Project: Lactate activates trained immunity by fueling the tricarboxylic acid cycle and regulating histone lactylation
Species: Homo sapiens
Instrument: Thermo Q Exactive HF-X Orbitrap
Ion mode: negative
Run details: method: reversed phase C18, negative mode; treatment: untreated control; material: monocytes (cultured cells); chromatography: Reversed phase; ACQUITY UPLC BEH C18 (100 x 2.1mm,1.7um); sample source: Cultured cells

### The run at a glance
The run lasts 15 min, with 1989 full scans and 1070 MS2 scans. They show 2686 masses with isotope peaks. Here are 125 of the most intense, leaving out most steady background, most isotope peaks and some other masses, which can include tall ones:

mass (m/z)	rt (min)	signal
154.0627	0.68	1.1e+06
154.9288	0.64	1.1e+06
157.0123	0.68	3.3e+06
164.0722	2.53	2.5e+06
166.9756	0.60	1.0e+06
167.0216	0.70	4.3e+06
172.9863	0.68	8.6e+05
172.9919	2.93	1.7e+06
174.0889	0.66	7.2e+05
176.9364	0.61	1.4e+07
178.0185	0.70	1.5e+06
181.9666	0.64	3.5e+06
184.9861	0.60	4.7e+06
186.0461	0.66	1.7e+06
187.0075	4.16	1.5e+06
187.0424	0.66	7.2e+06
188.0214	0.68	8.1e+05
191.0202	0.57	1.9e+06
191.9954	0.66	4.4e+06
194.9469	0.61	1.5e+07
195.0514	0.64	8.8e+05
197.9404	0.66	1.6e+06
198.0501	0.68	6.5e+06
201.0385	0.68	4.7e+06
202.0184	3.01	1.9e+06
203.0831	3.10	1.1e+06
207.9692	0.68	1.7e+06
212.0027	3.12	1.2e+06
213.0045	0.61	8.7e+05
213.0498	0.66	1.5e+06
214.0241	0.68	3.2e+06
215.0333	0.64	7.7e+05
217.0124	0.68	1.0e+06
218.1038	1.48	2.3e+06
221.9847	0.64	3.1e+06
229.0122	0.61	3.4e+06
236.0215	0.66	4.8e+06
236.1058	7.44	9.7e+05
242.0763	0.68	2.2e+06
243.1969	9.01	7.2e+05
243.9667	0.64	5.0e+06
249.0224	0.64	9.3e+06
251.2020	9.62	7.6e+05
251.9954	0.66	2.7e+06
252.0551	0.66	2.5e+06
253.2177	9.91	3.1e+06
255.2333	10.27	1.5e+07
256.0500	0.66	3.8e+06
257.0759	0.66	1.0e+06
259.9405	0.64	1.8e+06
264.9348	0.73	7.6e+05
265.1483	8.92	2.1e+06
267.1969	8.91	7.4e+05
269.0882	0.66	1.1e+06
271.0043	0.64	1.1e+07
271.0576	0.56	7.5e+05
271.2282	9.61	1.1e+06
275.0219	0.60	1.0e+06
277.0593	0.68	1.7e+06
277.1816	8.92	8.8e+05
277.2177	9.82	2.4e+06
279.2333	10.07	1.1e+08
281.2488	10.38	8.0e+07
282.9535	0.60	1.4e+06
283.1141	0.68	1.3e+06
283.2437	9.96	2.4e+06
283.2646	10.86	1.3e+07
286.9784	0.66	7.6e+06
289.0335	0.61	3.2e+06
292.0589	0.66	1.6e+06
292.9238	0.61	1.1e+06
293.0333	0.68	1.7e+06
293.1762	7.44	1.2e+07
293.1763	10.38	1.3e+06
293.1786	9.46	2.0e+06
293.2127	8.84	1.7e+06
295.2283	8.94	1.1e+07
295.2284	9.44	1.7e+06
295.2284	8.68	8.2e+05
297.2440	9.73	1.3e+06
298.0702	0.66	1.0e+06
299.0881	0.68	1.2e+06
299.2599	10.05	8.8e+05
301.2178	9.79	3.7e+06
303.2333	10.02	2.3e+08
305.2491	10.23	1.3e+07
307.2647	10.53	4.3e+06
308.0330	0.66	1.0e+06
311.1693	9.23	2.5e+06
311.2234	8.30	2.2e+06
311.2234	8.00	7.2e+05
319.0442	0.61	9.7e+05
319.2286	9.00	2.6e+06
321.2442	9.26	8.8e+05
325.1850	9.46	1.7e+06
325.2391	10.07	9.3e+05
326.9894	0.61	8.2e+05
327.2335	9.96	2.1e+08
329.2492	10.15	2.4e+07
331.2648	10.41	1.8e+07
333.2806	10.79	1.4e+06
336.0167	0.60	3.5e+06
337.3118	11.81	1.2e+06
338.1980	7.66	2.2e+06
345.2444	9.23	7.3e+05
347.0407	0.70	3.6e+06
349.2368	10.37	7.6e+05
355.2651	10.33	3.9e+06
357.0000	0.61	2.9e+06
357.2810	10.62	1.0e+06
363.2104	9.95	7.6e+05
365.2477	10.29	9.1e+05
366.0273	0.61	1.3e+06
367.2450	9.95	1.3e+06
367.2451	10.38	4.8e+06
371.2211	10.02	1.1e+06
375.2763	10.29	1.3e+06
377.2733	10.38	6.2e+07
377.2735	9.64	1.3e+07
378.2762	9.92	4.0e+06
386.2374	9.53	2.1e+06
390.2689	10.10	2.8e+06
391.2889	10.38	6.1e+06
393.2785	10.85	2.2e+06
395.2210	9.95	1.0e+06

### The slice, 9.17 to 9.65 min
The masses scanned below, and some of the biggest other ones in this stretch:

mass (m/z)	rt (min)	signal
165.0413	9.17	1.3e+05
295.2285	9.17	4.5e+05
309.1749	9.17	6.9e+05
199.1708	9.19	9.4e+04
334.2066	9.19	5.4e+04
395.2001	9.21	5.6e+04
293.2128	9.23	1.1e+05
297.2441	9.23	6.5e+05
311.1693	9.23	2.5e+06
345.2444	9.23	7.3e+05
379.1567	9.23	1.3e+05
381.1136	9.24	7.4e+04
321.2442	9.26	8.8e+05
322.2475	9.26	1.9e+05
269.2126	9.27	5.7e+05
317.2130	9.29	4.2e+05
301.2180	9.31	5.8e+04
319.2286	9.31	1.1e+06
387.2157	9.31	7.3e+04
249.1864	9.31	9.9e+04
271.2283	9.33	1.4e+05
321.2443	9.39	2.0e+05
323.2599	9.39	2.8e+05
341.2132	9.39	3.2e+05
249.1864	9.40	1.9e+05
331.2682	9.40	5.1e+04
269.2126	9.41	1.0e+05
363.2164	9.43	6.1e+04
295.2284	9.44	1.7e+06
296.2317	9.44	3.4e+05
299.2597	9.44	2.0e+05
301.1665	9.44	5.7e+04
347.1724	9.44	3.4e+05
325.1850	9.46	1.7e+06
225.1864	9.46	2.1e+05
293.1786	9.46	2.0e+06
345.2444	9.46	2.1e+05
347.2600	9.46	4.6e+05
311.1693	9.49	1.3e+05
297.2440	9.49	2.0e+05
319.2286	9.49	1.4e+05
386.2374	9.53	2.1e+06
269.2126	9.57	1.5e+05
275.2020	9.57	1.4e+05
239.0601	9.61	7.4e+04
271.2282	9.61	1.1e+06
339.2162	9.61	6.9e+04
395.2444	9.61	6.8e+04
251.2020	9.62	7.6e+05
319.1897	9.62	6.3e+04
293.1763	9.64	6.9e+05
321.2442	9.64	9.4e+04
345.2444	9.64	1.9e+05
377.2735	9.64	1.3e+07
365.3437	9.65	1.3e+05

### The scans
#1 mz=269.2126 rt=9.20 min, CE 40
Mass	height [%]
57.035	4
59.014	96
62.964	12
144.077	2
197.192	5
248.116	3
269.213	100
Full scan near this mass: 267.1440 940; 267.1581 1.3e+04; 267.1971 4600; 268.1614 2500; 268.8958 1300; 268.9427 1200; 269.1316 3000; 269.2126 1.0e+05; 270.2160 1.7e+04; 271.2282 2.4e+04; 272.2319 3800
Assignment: Ion C16H29O3-, likely [M-H]- of C16H30O3; structure open. Estimated probability 0.88.
Fragment ions:
  59.014: C2H3O2-
  197.192: C13H25O-
  269.213: C16H29O3- precursor

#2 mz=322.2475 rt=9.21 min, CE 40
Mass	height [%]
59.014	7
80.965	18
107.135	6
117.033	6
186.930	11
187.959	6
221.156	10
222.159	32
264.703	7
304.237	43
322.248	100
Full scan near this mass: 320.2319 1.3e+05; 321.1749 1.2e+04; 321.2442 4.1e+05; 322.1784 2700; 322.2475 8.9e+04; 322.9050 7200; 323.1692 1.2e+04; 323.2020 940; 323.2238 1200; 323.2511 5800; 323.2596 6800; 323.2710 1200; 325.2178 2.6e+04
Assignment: Ion formula C20H33O3-; adduct and structure open. What was isolated is the M+1 isotope of that ion.

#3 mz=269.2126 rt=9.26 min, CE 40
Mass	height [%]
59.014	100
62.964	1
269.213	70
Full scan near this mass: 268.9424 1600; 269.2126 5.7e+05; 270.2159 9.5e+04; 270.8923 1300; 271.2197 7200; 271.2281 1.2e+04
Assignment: Ion C16H29O3-, likely [M-H]- of C16H30O3; structure open. Estimated probability 0.90.
Fragment ions:
  59.014: C2H3O2-
  269.213: C16H29O3- precursor

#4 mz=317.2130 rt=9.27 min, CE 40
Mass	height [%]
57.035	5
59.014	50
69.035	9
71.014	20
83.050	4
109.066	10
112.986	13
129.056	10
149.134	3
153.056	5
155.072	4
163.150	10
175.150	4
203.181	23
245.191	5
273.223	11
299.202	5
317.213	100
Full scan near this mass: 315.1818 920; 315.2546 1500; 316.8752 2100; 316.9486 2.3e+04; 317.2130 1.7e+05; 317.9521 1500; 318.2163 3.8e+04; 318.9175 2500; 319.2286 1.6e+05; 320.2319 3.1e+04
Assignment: A weak lead: FA 20:5;O, C20H30O3, [M-H]-. Estimated probability 0.58.
Fragment ions:
  57.035: C3H5O-
  59.014: C2H3O2-
  69.035: C4H5O-
  71.014: C3H3O2-
  83.050: C5H7O-
  109.066: C7H9O-
  129.056: C6H9O3-
  149.134: C11H17-
  153.056: C8H9O3-
  155.072: C8H11O3-
  163.150: C12H19-
  175.150: C13H19-
  203.181: C15H23-
  245.191: C17H25O-
  273.223: C19H29O-
  299.202: C20H27O2-
  317.213: C20H29O3- precursor

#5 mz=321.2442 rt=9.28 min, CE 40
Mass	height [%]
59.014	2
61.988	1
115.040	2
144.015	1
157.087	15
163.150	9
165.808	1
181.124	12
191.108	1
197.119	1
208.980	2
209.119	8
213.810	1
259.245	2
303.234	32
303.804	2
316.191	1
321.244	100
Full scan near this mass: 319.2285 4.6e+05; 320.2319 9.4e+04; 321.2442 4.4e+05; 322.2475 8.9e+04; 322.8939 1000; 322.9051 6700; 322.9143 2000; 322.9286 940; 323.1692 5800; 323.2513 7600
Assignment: Probably FA 20:3;O, C20H34O3, as [M-H]-. Estimated probability 0.82.
Fragment ions:
  59.014: C2H3O2-
  115.040: C5H7O3-
  157.087: C8H13O3-
  163.150: C12H19-
  181.124: C11H17O2-
  191.108: C12H15O2-
  209.119: C12H17O3-
  259.245: C19H31-
  303.234: C20H31O2-
  321.244: C20H33O3- precursor

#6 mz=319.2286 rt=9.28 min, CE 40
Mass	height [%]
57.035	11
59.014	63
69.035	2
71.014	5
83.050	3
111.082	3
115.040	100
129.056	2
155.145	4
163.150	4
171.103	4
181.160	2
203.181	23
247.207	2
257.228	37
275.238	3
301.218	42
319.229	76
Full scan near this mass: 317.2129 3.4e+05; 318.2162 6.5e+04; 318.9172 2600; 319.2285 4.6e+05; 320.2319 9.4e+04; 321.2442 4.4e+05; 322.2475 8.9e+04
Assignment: Lipid FA 20:4;O (C20H32O3, [M-H]-), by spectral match.
Fragment ions:
  57.035: C3H5O-
  59.014: C2H3O2-
  69.035: C4H5O-
  71.014: C3H3O2-
  83.050: C5H7O-
  115.040: C5H7O3-
  129.056: C6H9O3-
  163.150: C12H19-
  203.181: C15H23-
  247.207: C17H27O-
  257.228: C19H29-
  275.238: C19H31O-
  301.218: C20H29O2-
  319.229: C20H31O3- precursor

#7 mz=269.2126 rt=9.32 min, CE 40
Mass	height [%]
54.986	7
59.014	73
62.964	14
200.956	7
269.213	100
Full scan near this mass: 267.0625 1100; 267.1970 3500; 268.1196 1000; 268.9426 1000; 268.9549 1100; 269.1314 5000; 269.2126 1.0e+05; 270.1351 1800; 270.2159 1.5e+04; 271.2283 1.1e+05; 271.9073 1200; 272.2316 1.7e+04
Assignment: Ion formula C16H29O3-; adduct and structure open. Estimated probability 0.95.
Fragment ions:
  59.014: C2H3O2-
  269.213: C16H29O3- precursor

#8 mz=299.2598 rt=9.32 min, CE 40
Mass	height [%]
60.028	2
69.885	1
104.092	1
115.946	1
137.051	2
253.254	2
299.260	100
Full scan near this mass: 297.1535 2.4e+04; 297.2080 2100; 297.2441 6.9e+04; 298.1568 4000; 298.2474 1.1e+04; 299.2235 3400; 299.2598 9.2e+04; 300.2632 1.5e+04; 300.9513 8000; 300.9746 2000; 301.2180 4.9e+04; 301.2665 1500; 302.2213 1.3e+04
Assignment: Ion formula C18H35O3-; adduct and structure open.

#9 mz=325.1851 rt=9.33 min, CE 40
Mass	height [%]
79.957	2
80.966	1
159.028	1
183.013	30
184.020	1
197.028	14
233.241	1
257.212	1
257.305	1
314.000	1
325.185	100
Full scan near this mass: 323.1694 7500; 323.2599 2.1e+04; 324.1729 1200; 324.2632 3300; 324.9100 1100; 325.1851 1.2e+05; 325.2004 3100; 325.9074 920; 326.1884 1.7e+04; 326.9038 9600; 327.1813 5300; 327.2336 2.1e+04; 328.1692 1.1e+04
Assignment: Tentatively 4-dodecan-6-ylbenzenesulfonic acid, CCCCCCC(CCCCC)c1ccc(S(=O)(=O)O)cc1 or a related isomer (C18H30O3S, [M-H]-). Estimated probability 0.52.
Fragment ions:
  183.013: C8H7O3S-
  197.028: C9H9O3S-
  325.185: C18H29O3S- precursor

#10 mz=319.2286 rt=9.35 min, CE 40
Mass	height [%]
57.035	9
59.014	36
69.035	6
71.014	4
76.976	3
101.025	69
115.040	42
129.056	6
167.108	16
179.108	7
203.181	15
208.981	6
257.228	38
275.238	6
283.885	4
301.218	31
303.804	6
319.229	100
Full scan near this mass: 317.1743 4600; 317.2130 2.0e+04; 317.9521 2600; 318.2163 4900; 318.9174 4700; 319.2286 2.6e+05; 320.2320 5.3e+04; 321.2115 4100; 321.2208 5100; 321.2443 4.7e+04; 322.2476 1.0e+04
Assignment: Probably FA 20:4;O, C20H32O3, as [M-H]-. Estimated probability 0.76.
Fragment ions:
  57.035: C3H5O-
  59.014: C2H3O2-
  69.035: C4H5O-
  71.014: C3H3O2-
  101.025: C4H5O3-
  115.040: C5H7O3-
  129.056: C6H9O3-
  167.108: C10H15O2-
  179.108: C11H15O2-
  203.181: C15H23-
  257.228: C19H29-
  275.238: C19H31O-
  301.218: C20H29O2-
  319.229: C20H31O3- precursor

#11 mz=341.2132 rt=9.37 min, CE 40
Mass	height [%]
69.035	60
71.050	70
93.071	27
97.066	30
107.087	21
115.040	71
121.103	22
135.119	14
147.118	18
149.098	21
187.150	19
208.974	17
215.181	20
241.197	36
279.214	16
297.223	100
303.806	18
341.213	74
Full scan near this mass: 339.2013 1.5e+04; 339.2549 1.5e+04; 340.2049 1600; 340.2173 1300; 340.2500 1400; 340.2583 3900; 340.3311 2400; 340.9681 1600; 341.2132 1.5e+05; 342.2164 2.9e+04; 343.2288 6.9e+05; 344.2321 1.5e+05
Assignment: A weak lead: FA 22:7;O, C22H30O3, [M-H]-. Estimated probability 0.58.
Fragment ions:
  69.035: C4H5O-
  71.050: C4H7O-
  93.071: C7H9-
  97.066: C6H9O-
  107.087: C8H11-
  115.040: C5H7O3-
  121.103: C9H13-
  135.119: C10H15-
  147.118: C11H15-
  149.098: C10H13O-
  187.150: C14H19-
  215.181: C16H23-
  241.197: C18H25-
  297.223: C21H29O-
  341.213: C22H29O3- precursor

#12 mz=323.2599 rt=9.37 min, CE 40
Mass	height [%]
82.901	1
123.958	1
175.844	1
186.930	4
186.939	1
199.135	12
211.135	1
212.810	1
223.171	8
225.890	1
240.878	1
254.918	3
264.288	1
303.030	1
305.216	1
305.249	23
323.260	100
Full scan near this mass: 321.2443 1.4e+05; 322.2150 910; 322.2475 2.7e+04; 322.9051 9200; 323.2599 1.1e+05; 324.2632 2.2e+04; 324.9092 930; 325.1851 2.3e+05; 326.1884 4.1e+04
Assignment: Mass differences fit H2O to 305.249. Formula candidates: C20H35O3-, score 0.94. Top candidate: [M-H]- of C20H36O3. If C20H35O3-: assigned ions: 305.249 C20H33O2-, 223.171 C14H23O2-, 211.135 C12H19O3-, 199.135 C11H19O3-. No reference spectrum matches.

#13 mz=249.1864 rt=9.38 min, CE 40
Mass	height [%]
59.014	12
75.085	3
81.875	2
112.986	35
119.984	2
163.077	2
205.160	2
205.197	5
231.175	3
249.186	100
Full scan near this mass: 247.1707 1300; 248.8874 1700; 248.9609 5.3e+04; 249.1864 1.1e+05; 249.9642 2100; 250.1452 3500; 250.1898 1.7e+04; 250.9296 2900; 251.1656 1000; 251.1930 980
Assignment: Ion formula C16H25O2-; adduct and structure open.

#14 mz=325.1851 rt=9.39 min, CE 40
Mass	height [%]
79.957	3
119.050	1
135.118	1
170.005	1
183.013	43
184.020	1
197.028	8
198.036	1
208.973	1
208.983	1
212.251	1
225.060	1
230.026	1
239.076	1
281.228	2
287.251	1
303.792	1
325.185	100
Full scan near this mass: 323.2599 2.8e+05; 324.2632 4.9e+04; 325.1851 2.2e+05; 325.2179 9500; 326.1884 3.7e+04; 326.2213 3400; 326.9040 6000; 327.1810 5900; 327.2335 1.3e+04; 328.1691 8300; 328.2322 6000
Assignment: Tentatively 4-dodecan-6-ylbenzenesulfonic acid, CCCCCCC(CCCCC)c1ccc(S(=O)(=O)O)cc1 or a related isomer (C18H30O3S, [M-H]-). Estimated probability 0.52. Likely class: Benzene and substituted derivatives.
Fragment ions:
  183.013: C8H7O3S-
  197.028: C9H9O3S-
  325.185: C18H29O3S- precursor

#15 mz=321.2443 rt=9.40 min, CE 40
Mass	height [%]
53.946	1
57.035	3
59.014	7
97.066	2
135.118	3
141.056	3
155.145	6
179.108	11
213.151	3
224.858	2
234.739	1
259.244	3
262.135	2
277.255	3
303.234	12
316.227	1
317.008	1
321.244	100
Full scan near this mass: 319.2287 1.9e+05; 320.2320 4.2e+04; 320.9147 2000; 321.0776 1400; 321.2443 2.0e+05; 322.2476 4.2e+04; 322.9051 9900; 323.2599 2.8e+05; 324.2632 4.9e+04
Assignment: A weak lead: FA 20:3;O, C20H34O3, [M-H]-. Estimated probability 0.54.
Fragment ions:
  57.035: C3H5O-
  59.014: C2H3O2-
  97.066: C6H9O-
  135.118: C10H15-
  141.056: C7H9O3-
  155.145: C10H19O-
  179.108: C11H15O2-
  213.151: C12H21O3-
  259.244: C19H31-
  277.255: C19H33O-
  303.234: C20H31O2-
  321.244: C20H33O3- precursor

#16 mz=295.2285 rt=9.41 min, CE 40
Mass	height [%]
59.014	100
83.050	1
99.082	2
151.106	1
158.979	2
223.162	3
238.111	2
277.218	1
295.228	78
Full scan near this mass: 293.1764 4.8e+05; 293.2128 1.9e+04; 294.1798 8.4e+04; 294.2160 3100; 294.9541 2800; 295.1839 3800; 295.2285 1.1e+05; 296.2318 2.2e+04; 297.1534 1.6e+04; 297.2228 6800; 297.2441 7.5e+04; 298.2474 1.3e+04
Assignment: A weak lead: FA 18:2;O, C18H32O3, [M-H]-. Estimated probability 0.61.
Fragment ions:
  59.014: C2H3O2-
  295.228: C18H31O3- precursor

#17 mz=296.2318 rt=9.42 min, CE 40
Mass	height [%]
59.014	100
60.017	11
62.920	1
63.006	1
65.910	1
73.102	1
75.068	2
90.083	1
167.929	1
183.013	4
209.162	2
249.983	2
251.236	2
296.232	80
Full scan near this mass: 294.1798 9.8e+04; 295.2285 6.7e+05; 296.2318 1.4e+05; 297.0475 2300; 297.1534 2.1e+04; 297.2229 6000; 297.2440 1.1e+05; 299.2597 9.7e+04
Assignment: A weak lead: FA 18:2;O, C18H32O3, [M-H]-. What was isolated is the M+1 isotope of that ion. Estimated probability 0.56.

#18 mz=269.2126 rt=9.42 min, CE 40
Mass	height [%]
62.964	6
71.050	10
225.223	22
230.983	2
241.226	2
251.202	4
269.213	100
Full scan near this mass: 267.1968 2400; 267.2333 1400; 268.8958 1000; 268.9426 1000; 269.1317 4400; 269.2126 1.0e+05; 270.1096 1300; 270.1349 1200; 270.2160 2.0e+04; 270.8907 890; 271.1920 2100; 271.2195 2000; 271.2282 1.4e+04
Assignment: Ion C16H29O3-, likely [M-H]- of C16H30O3; structure open. Estimated probability 0.72.
Ranked candidates for C16H30O3 [M-H]-:
  15-oxo-hexadecanoic acid, CC(=O)CCCCCCCCCCCCCC(=O)O (8%)
  16-oxohexadecanoic acid, O=CCCCCCCCCCCCCCCC(=O)O (7%)
  other (85%)
Fragment ions:
  71.050: C4H7O-
  225.223: C15H29O-
  251.202: C16H27O2-
  269.213: C16H29O3- precursor

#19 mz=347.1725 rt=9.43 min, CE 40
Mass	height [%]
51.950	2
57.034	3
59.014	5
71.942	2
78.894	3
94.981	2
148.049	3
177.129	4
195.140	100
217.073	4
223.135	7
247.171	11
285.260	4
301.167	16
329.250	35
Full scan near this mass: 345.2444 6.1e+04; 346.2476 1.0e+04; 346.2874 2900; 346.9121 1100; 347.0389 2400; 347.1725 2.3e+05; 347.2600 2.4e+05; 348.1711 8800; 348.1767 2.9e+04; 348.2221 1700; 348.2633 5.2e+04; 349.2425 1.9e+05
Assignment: No confident formula. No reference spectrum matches. The spectrum may be mixed.

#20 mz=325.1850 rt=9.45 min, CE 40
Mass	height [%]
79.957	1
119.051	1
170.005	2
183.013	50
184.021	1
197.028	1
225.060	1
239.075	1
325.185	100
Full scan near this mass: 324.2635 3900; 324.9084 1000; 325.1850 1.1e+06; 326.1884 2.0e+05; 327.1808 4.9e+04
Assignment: Tentatively 4-dodecan-6-ylbenzenesulfonic acid, CCCCCCC(CCCCC)c1ccc(S(=O)(=O)O)cc1 or a related isomer (C18H30O3S, [M-H]-). Estimated probability 0.52.
Fragment ions:
  183.013: C8H7O3S-
  325.185: C18H29O3S- precursor

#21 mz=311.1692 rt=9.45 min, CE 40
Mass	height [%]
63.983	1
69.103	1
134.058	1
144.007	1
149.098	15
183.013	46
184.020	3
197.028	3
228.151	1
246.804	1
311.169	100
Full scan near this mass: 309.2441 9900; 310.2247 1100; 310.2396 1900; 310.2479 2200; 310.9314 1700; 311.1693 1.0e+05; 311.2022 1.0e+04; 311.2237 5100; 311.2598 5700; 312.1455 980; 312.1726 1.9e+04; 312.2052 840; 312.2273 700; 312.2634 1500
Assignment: Ion C17H27O3S-, likely [M-H]- of C17H28O3S; structure open. Estimated probability 0.94.
Ranked candidates for C17H28O3S [M-H]-:
  4-undecan-6-ylbenzenesulfonic acid, CCCCCC(CCCCC)c1ccc(S(=O)(=O)O)cc1 (7%)
  4-undecan-3-ylbenzenesulfonic acid, CCCCCCCCC(CC)c1ccc(S(=O)(=O)O)cc1 (4%)
  C11-LAS, CCCCCCC(CCCC)c1ccc(S(=O)(=O)O)cc1 (3%)
  other (86%)
Fragment ions:
  149.098: C10H13O-
  183.013: C8H7O3S-
  197.028: C9H9O3S-
  311.169: C17H27O3S- precursor

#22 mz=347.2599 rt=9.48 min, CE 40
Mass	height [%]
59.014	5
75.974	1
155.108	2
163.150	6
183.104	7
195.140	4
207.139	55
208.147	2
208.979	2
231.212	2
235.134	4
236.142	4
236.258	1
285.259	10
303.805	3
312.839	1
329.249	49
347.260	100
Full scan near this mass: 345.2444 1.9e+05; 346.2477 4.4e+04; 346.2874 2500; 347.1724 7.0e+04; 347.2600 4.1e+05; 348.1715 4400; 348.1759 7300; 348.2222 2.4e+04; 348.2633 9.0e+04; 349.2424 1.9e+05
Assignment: Ion C22H35O3-, likely [M-H]- of C22H36O3; structure open. Estimated probability 0.97.
Fragment ions:
  59.014: C2H3O2-
  163.150: C12H19-
  183.104: C10H15O3-
  195.140: C12H19O2-
  207.139: C13H19O2-
  231.212: C17H27-
  235.134: C14H19O3-
  285.259: C21H33-
  329.249: C22H33O2-
  347.260: C22H35O3- precursor

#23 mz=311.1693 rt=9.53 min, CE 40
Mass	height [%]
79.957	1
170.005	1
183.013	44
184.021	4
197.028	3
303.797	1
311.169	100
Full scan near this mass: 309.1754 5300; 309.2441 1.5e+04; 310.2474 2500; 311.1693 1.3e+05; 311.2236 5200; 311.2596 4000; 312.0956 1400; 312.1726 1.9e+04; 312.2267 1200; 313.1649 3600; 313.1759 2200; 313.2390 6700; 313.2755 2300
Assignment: Ion C17H27O3S-, likely [M-H]- of C17H28O3S; structure open. Estimated probability 0.99.
Ranked candidates for C17H28O3S [M-H]-:
  4-undecan-3-ylbenzenesulfonic acid, CCCCCCCCC(CC)c1ccc(S(=O)(=O)O)cc1 (13%)
  4-undecan-6-ylbenzenesulfonic acid, CCCCCC(CCCCC)c1ccc(S(=O)(=O)O)cc1 (11%)
  C11-LAS, CCCCCCC(CCCC)c1ccc(S(=O)(=O)O)cc1 (7%)
  4-undecan-2-ylbenzenesulfonic acid, CCCCCCCCCC(C)c1ccc(S(=O)(=O)O)cc1 (7%)
  other (62%)
Fragment ions:
  183.013: C8H7O3S-
  197.028: C9H9O3S-
  311.169: C17H27O3S- precursor

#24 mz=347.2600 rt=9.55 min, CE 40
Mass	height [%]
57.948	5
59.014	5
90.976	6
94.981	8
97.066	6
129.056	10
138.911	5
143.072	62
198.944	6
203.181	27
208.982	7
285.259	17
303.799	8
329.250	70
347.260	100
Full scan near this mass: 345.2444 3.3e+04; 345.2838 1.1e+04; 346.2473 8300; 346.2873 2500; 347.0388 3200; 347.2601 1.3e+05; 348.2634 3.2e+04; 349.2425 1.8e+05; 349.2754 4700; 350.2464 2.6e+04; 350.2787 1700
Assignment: Ion formula C22H35O3-; adduct and structure open. Estimated probability 1.00.
Fragment ions:
  59.014: C2H3O2-
  97.066: C6H9O-
  129.056: C6H9O3-
  143.072: C7H11O3-
  203.181: C15H23-
  285.259: C21H33-
  329.250: C22H33O2-
  347.260: C22H35O3- precursor

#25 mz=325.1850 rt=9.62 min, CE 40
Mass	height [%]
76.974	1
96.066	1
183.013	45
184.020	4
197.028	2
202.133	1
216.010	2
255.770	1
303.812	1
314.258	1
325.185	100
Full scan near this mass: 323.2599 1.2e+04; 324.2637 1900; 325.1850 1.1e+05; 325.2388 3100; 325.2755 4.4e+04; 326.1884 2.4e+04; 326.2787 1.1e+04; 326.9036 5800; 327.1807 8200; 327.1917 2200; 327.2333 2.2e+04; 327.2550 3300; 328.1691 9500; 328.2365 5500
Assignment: Ion C18H29O3S-, likely [M-H]- of C18H30O3S; structure open. Estimated probability 0.97.
Ranked candidates for C18H30O3S [M-H]-:
  4-dodecan-6-ylbenzenesulfonic acid, CCCCCCC(CCCCC)c1ccc(S(=O)(=O)O)cc1 (24%)
  4-dodecan-3-ylbenzenesulfonic acid, CCCCCCCCCC(CC)c1ccc(S(=O)(=O)O)cc1 (13%)
  4-dodecan-5-ylbenzenesulfonic acid, CCCCCCCC(CCCC)c1ccc(S(=O)(=O)O)cc1 (11%)
  Dodecylbenzenesulfonic acid, CCCCCCCCCCCCc1ccc(S(=O)(=O)O)cc1 (5%)
  4-dodecan-4-ylbenzenesulfonic acid, CCCCCCCCC(CCC)c1ccc(S(=O)(=O)O)cc1 (4%)
  other (43%)
Fragment ions:
  183.013: C8H7O3S-
  325.185: C18H29O3S- precursor

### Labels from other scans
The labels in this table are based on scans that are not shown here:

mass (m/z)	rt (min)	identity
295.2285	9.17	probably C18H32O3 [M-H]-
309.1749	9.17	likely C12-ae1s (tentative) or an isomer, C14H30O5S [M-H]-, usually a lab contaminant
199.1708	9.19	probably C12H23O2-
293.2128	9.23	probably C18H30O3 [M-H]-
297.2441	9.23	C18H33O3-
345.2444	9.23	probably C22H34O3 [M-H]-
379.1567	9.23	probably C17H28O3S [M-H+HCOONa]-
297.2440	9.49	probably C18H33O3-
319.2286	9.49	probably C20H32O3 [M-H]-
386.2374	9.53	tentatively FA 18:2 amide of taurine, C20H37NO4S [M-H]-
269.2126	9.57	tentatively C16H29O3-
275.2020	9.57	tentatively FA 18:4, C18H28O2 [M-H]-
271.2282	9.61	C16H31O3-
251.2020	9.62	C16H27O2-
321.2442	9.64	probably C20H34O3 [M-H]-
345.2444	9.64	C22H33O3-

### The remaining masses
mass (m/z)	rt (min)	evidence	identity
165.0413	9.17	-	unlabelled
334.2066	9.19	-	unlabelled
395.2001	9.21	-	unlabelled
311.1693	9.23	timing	probably [M-H]- of the molecule that gives 379.1567 (C17H28O3S)
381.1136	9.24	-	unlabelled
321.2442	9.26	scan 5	likely FA 20:3;O, C20H34O3 [M-H]-
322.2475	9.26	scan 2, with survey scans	probably an isotope peak of 321.2442
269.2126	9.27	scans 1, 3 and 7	probably C16H30O3 [M-H]-
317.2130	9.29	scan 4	tentatively FA 20:5;O, C20H30O3 [M-H]-
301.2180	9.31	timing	probably [M-H-H2O]- of the molecule that gives 319.2286 (putatively FA 20:4;O)
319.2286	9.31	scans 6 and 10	putatively FA 20:4;O, C20H32O3 [M-H]-
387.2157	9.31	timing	probably [M-H+HCOONa]- of the molecule that gives 319.2286 (putatively FA 20:4;O)
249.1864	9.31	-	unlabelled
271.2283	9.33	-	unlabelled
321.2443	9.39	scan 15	tentatively FA 20:3;O, C20H34O3 [M-H]-
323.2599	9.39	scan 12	unlabelled
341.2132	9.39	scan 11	tentatively FA 22:7;O, C22H30O3 [M-H]-
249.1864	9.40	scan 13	probably C16H25O2-
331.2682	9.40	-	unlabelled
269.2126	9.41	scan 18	probably C16H30O3 [M-H]-
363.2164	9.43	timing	probably [M-H+HCOONa]- of the molecule that gives 295.2284 (tentatively FA 18:2;O)
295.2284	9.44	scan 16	tentatively FA 18:2;O, C18H32O3 [M-H]-
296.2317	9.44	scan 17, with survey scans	probably an isotope peak of 295.2284
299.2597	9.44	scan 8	probably C18H35O3-
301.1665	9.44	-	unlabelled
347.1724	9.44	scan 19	unlabelled
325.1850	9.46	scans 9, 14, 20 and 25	tentatively 4-dodecan-6-ylbenzenesulfonic acid or an isomer, C18H30O3S [M-H]-, usually a lab contaminant
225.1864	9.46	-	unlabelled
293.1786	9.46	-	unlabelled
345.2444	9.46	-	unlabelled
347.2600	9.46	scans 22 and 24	probably C22H36O3 [M-H]-
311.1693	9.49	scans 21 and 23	probably C17H28O3S [M-H]-
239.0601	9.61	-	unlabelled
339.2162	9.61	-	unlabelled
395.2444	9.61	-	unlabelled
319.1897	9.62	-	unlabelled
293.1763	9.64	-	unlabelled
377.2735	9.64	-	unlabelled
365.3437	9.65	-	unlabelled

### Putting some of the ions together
- At 9.23 min, 2 masses probably come from one molecule, C17H28O3S: 379.1567 [M-H+HCOONa]- and 311.1693 [M-H]-.
- At 9.31 min, 3 masses probably come from one molecule, putatively FA 20:4;O (C20H32O3): 319.2286 [M-H]-, 387.2157 [M-H+HCOONa]- and 301.2180 [M-H-H2O]-.
- At 9.44 min, 2 masses probably come from one molecule, tentatively FA 18:2;O (C18H32O3): 295.2284 [M-H]- and 363.2164 [M-H+HCOONa]-.